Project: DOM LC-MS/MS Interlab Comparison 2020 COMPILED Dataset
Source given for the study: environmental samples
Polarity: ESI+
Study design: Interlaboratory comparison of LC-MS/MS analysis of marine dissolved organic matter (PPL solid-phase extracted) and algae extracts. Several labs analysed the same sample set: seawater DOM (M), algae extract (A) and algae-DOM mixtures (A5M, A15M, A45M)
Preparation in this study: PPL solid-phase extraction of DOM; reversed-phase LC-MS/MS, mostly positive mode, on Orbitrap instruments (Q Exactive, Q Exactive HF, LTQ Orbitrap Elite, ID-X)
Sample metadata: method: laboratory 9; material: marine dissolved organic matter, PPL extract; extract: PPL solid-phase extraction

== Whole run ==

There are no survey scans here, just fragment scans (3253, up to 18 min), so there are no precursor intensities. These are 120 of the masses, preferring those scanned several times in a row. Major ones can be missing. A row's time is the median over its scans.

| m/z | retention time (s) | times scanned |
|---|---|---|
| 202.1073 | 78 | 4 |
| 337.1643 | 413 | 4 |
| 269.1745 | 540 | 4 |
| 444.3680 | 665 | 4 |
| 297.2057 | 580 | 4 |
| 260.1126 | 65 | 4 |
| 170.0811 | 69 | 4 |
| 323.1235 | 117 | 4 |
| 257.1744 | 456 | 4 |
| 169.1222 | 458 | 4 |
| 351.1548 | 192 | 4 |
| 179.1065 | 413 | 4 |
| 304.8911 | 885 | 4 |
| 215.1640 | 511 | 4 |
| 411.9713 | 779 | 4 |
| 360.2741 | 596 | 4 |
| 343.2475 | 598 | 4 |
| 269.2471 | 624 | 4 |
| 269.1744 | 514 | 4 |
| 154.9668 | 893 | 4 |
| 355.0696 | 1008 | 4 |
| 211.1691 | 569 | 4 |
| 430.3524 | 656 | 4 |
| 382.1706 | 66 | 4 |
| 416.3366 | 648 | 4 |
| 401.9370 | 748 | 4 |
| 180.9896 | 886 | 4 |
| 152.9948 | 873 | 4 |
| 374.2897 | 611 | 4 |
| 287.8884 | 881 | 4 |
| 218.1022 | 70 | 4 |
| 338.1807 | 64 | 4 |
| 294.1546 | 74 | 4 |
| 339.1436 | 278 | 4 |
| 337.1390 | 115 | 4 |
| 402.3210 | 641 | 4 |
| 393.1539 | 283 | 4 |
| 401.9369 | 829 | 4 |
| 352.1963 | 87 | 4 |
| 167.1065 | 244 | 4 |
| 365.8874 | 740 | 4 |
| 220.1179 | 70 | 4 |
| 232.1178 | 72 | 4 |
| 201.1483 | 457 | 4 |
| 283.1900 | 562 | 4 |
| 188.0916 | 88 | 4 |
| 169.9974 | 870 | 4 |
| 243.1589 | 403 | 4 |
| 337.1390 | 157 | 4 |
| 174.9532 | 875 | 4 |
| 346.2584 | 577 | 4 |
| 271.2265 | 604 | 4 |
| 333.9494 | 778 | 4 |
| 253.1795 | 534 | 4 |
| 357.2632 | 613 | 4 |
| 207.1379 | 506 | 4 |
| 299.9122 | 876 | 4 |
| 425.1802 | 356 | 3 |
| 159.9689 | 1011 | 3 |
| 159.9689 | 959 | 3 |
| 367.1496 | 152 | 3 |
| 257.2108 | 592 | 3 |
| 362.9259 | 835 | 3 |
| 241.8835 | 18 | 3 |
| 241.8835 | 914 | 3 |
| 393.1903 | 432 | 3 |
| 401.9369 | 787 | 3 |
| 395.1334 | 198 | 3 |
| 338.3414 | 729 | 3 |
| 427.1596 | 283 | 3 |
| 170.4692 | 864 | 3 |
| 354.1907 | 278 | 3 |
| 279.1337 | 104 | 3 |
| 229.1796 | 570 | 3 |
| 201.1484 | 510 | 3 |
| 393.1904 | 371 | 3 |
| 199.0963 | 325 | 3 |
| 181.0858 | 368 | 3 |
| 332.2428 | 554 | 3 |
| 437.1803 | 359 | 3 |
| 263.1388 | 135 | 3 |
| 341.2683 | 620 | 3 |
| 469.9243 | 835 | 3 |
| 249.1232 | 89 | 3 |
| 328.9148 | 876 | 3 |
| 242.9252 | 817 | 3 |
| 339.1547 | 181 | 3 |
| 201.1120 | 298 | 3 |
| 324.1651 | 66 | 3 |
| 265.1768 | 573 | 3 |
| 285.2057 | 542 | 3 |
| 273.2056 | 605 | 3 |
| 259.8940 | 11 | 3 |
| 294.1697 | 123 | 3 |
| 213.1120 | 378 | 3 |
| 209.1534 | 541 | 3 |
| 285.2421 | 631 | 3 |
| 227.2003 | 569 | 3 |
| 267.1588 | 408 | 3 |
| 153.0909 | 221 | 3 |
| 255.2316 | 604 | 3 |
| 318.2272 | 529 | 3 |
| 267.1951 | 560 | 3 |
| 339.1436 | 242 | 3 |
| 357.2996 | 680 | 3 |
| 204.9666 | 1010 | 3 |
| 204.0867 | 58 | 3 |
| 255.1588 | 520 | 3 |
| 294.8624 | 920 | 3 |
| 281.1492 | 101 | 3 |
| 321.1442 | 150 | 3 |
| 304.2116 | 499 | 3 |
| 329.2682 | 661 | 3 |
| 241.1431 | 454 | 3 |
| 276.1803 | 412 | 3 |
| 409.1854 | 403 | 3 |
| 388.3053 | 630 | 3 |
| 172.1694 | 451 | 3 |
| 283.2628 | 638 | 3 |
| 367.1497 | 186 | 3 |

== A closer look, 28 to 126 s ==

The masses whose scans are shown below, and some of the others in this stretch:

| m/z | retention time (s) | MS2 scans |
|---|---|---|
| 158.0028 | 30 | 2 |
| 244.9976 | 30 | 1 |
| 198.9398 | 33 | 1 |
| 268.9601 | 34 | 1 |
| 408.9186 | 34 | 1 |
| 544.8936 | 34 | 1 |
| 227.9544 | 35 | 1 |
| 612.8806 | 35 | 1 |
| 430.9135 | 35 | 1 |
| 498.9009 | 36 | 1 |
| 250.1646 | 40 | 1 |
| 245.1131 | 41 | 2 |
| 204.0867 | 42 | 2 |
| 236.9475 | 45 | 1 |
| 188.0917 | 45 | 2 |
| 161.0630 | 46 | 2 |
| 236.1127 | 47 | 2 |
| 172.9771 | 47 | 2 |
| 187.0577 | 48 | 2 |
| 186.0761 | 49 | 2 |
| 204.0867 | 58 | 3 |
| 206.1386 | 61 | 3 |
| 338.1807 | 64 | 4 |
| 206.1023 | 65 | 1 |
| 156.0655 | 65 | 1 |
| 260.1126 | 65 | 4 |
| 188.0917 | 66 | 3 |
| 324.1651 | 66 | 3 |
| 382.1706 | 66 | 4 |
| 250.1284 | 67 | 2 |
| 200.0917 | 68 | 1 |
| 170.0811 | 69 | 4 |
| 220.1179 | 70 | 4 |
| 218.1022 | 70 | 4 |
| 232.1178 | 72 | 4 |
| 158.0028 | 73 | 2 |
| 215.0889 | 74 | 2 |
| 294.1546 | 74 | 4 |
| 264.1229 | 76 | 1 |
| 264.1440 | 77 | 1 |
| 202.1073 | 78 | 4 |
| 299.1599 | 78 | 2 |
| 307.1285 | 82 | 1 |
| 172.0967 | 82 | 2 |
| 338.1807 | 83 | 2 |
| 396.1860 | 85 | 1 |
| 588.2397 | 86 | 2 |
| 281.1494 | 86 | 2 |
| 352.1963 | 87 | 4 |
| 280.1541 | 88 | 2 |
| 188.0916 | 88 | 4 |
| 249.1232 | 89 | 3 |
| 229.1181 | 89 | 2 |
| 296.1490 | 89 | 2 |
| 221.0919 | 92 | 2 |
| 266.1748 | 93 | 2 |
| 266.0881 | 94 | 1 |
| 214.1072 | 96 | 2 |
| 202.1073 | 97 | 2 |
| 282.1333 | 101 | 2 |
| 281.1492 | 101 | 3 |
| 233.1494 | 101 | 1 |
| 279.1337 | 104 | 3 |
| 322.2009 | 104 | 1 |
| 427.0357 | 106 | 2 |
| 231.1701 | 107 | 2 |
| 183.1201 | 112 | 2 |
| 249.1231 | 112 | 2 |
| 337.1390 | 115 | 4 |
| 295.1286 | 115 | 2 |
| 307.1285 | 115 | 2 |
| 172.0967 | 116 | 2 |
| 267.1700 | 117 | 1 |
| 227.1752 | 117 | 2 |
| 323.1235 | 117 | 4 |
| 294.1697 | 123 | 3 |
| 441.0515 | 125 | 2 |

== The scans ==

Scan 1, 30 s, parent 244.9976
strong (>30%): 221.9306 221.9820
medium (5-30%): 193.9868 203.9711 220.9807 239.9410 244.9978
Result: Reads as inorganic or metal-containing ion.

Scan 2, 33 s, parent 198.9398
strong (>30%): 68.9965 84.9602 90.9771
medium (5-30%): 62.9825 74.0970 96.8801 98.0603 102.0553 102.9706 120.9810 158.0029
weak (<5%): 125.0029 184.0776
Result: Reads as inorganic or metal-containing ion.

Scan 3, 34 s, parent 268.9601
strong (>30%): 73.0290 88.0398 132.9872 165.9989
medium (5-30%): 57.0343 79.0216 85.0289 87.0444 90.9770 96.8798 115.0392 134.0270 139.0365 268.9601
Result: Reads as inorganic or metal-containing ion. This scan alone may not settle the call.

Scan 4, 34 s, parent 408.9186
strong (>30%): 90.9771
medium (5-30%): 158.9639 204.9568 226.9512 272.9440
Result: Reads as inorganic or metal-containing ion.

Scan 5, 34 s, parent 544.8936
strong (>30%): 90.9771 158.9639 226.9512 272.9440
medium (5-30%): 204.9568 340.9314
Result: Reads as inorganic or metal-containing ion.

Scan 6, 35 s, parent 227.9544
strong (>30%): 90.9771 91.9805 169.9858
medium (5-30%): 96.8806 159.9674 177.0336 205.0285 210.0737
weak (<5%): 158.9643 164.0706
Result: Reads as inorganic or metal-containing ion. This scan alone may not settle the call.

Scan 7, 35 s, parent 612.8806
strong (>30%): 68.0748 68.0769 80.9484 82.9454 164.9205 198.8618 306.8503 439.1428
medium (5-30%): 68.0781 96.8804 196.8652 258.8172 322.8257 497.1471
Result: Reads as inorganic or metal-containing ion.

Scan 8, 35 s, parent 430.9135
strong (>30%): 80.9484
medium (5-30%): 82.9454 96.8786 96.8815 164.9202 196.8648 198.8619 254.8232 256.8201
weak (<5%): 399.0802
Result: Reads as salt cluster ion.

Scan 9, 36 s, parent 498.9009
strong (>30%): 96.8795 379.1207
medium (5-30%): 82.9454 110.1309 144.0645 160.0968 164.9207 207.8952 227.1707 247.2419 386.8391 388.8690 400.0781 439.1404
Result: Reads as salt cluster ion. This scan alone may not settle the call.

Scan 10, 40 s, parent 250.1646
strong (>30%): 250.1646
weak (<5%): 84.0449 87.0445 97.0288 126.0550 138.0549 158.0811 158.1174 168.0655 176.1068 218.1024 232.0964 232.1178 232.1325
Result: Ion formula probably C11H24NO5+. This spectrum alone may not be enough to confirm it.

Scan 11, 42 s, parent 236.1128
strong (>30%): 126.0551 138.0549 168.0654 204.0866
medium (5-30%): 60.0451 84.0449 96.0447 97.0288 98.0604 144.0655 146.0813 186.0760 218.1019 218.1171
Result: Likely Methyl 2-acetamido-2-deoxy-glucopyranoside, COC1OC(CO)C(O)C(O)C1NC(C)=O or a close isomer (C9H17NO6, [M+H]+).

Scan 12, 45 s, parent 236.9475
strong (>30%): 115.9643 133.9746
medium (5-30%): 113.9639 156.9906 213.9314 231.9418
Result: Reads as inorganic or metal-containing ion.

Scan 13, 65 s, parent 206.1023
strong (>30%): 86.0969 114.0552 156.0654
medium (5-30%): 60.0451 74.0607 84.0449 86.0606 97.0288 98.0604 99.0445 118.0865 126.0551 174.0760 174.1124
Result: C8H16NO5+; most likely C8H15NO5 as [M+H]+. No structure assigned.

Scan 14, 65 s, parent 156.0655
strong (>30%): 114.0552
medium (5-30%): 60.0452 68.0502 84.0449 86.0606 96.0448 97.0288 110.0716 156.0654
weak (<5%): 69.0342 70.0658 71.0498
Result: Composition C7H10NO3+; not identified further. Possibly formed in the source.

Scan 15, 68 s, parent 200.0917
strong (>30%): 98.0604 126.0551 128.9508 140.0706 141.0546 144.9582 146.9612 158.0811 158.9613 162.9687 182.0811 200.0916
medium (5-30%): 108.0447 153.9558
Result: Composition C9H14NO4+; not identified further. Possibly formed in the source.

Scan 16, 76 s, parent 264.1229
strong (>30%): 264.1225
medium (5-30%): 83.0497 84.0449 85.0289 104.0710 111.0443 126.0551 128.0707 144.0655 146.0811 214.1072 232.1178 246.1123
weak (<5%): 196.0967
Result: Composition C14H18NO4+; not identified further.

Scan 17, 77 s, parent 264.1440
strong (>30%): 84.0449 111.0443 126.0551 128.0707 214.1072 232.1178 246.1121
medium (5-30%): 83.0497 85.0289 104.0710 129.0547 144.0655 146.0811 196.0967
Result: C11H22NO6+; most likely C11H21NO6 as [M+H]+. No structure assigned.

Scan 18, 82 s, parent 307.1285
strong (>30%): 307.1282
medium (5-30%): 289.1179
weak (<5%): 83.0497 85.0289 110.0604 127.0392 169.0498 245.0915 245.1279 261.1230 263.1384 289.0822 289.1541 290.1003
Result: Ion formula probably C15H19N2O5+.

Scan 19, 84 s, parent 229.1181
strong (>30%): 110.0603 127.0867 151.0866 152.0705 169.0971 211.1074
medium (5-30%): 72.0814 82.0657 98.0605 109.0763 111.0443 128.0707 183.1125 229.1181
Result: Composition C10H17N2O4+; not identified further.

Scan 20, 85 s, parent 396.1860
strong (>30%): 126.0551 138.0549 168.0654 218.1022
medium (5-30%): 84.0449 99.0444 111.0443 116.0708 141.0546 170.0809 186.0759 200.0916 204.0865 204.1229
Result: C16H30NO10+; most likely C16H29NO10 as [M+H]+. No structure assigned.

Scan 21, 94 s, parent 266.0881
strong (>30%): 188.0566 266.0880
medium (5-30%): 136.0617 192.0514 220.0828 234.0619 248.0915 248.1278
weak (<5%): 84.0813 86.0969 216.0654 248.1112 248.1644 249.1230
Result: C10H12N5O4+; most likely C10H11N5O4 as [M+H]+. No structure assigned.
Chance of each structure for C10H11N5O4 [M+H]+: COC(=O)CC(Nc1ncnc2nc[nH]c12)C(=O)O (in silico), p=0.10; 2-(7H-purin-6-ylamino)pentanedioic acid, O=C(O)CCC(Nc1ncnc2nc[nH]c12)C(=O)O, p=0.04; not listed, p=0.86

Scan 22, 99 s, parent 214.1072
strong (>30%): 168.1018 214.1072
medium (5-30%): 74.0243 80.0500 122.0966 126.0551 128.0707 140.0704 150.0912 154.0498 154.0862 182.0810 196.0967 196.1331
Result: C10H16NO4+; most likely C10H15NO4 as [M+H]+. No structure assigned.

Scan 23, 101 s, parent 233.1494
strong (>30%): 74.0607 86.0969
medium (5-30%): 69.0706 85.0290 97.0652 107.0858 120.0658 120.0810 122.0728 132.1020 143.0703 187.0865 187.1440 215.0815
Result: C10H21N2O4+; most likely C10H20N2O4 as [M+H]+. No structure assigned.
Chance of each structure for C10H20N2O4 [M+H]+: Threonylleucine, CC(C)CC(NC(=O)C(N)C(C)O)C(=O)O, p=0.04; Thr-Ile, CCC(C)C(NC(=O)C(N)C(C)O)C(=O)O, p=0.04; Ile-Thr, CCC(C)C(N)C(=O)NC(C(=O)O)C(C)O, p=0.03; not listed, p=0.89

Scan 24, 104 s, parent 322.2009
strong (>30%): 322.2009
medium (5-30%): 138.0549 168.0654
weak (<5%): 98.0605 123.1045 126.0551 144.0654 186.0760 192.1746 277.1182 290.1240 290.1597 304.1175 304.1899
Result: Composition C18H28NO4+; not identified further.

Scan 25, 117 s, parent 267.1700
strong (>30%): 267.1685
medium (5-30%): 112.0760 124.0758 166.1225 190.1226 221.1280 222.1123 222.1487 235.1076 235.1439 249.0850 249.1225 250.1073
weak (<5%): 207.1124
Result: Losses from the precursor: CH4O to 235.1439, CH3NO to 222.1487, C2H7N to 222.1123, C2H6O to 221.1280. By mass alone: 124.0758 C7H10NO+, 112.0760 C6H10NO+.

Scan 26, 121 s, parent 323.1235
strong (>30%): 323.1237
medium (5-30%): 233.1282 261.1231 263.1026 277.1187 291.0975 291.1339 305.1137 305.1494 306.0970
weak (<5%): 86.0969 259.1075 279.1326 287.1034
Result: Composition C15H19N2O6+; not identified further.

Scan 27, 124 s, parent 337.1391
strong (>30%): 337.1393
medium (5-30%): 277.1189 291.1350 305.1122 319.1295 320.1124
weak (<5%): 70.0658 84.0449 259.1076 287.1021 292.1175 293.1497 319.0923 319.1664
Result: Composition C16H21N2O6+; not identified further.

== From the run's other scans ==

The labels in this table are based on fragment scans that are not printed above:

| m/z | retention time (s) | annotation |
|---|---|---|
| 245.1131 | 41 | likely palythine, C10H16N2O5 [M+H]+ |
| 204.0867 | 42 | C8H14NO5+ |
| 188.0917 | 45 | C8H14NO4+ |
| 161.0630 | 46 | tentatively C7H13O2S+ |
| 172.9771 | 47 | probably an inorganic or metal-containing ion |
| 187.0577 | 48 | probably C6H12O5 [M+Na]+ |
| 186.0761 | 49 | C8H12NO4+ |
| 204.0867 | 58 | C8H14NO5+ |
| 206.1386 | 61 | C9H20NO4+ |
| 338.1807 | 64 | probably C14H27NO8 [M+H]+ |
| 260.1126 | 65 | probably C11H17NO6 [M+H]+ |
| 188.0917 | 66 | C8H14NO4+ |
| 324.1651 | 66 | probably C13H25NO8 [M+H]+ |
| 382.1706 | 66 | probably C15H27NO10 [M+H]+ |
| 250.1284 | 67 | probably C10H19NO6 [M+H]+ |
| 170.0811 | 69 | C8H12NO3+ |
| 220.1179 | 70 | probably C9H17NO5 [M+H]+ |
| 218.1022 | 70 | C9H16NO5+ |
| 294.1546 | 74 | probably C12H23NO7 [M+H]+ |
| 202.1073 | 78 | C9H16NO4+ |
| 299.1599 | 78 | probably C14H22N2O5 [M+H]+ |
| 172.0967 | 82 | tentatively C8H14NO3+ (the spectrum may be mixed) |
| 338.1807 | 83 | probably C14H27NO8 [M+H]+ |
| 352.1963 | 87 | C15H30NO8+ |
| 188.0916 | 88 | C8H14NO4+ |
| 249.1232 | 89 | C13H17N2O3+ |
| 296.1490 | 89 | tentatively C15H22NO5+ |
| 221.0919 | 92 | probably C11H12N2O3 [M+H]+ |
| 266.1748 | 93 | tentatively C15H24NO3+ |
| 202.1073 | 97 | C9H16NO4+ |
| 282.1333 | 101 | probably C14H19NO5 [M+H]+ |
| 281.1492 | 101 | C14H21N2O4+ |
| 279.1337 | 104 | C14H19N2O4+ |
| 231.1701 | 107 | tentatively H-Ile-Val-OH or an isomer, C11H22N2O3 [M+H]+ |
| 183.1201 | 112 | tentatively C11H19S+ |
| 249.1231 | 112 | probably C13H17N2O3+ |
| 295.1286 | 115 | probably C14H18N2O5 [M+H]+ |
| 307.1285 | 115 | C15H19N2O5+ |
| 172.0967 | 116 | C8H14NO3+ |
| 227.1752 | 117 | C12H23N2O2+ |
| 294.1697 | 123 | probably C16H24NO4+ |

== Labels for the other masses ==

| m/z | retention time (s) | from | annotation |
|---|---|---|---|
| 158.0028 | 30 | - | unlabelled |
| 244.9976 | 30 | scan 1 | probably an inorganic or metal-containing ion |
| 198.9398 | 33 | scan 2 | probably an inorganic or metal-containing ion |
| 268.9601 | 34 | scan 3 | probably an inorganic or metal-containing ion |
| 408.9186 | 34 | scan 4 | probably an inorganic or metal-containing ion |
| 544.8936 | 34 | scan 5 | probably an inorganic or metal-containing ion |
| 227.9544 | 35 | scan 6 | probably an inorganic or metal-containing ion |
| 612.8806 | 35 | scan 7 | probably an inorganic or metal-containing ion |
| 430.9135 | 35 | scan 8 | probably a salt cluster ion |
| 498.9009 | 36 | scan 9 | probably a salt cluster ion |
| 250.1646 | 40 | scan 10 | tentatively C11H24NO5+ |
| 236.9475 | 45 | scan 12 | probably an inorganic or metal-containing ion |
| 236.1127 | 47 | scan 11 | likely Methyl 2-acetamido-2-deoxy-glucopyranoside or an isomer, C9H17NO6 [M+H]+ |
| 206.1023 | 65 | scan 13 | probably C8H15NO5 [M+H]+ |
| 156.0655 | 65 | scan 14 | C7H10NO3+ |
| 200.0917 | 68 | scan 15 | C9H14NO4+ |
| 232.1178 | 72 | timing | probably [M+H-H2O]+ of the molecule that gives 250.1284 (C10H19NO6) |
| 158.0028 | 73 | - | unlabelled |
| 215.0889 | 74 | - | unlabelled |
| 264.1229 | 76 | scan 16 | C14H18NO4+ |
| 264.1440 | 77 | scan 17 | probably C11H21NO6 [M+H]+ |
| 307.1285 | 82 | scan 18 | tentatively C15H19N2O5+ |
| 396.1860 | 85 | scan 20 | probably C16H29NO10 [M+H]+ |
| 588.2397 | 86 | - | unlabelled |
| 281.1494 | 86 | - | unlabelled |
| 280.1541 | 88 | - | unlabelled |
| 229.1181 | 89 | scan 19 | C10H17N2O4+ |
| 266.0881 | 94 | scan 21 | probably C10H11N5O4 [M+H]+ |
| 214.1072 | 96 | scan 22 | probably C10H15NO4 [M+H]+ |
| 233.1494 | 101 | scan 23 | probably C10H20N2O4 [M+H]+ |
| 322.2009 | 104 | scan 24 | C18H28NO4+ |
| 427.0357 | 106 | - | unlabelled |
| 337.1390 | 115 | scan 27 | C16H21N2O6+ |
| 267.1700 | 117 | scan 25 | unlabelled |
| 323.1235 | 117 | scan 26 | C15H19N2O6+ |
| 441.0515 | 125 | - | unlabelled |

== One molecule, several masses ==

- At 67 s, 2 masses probably come from one molecule, C10H19NO6: 250.1284 [M+H]+ and 232.1178 [M+H-H2O]+.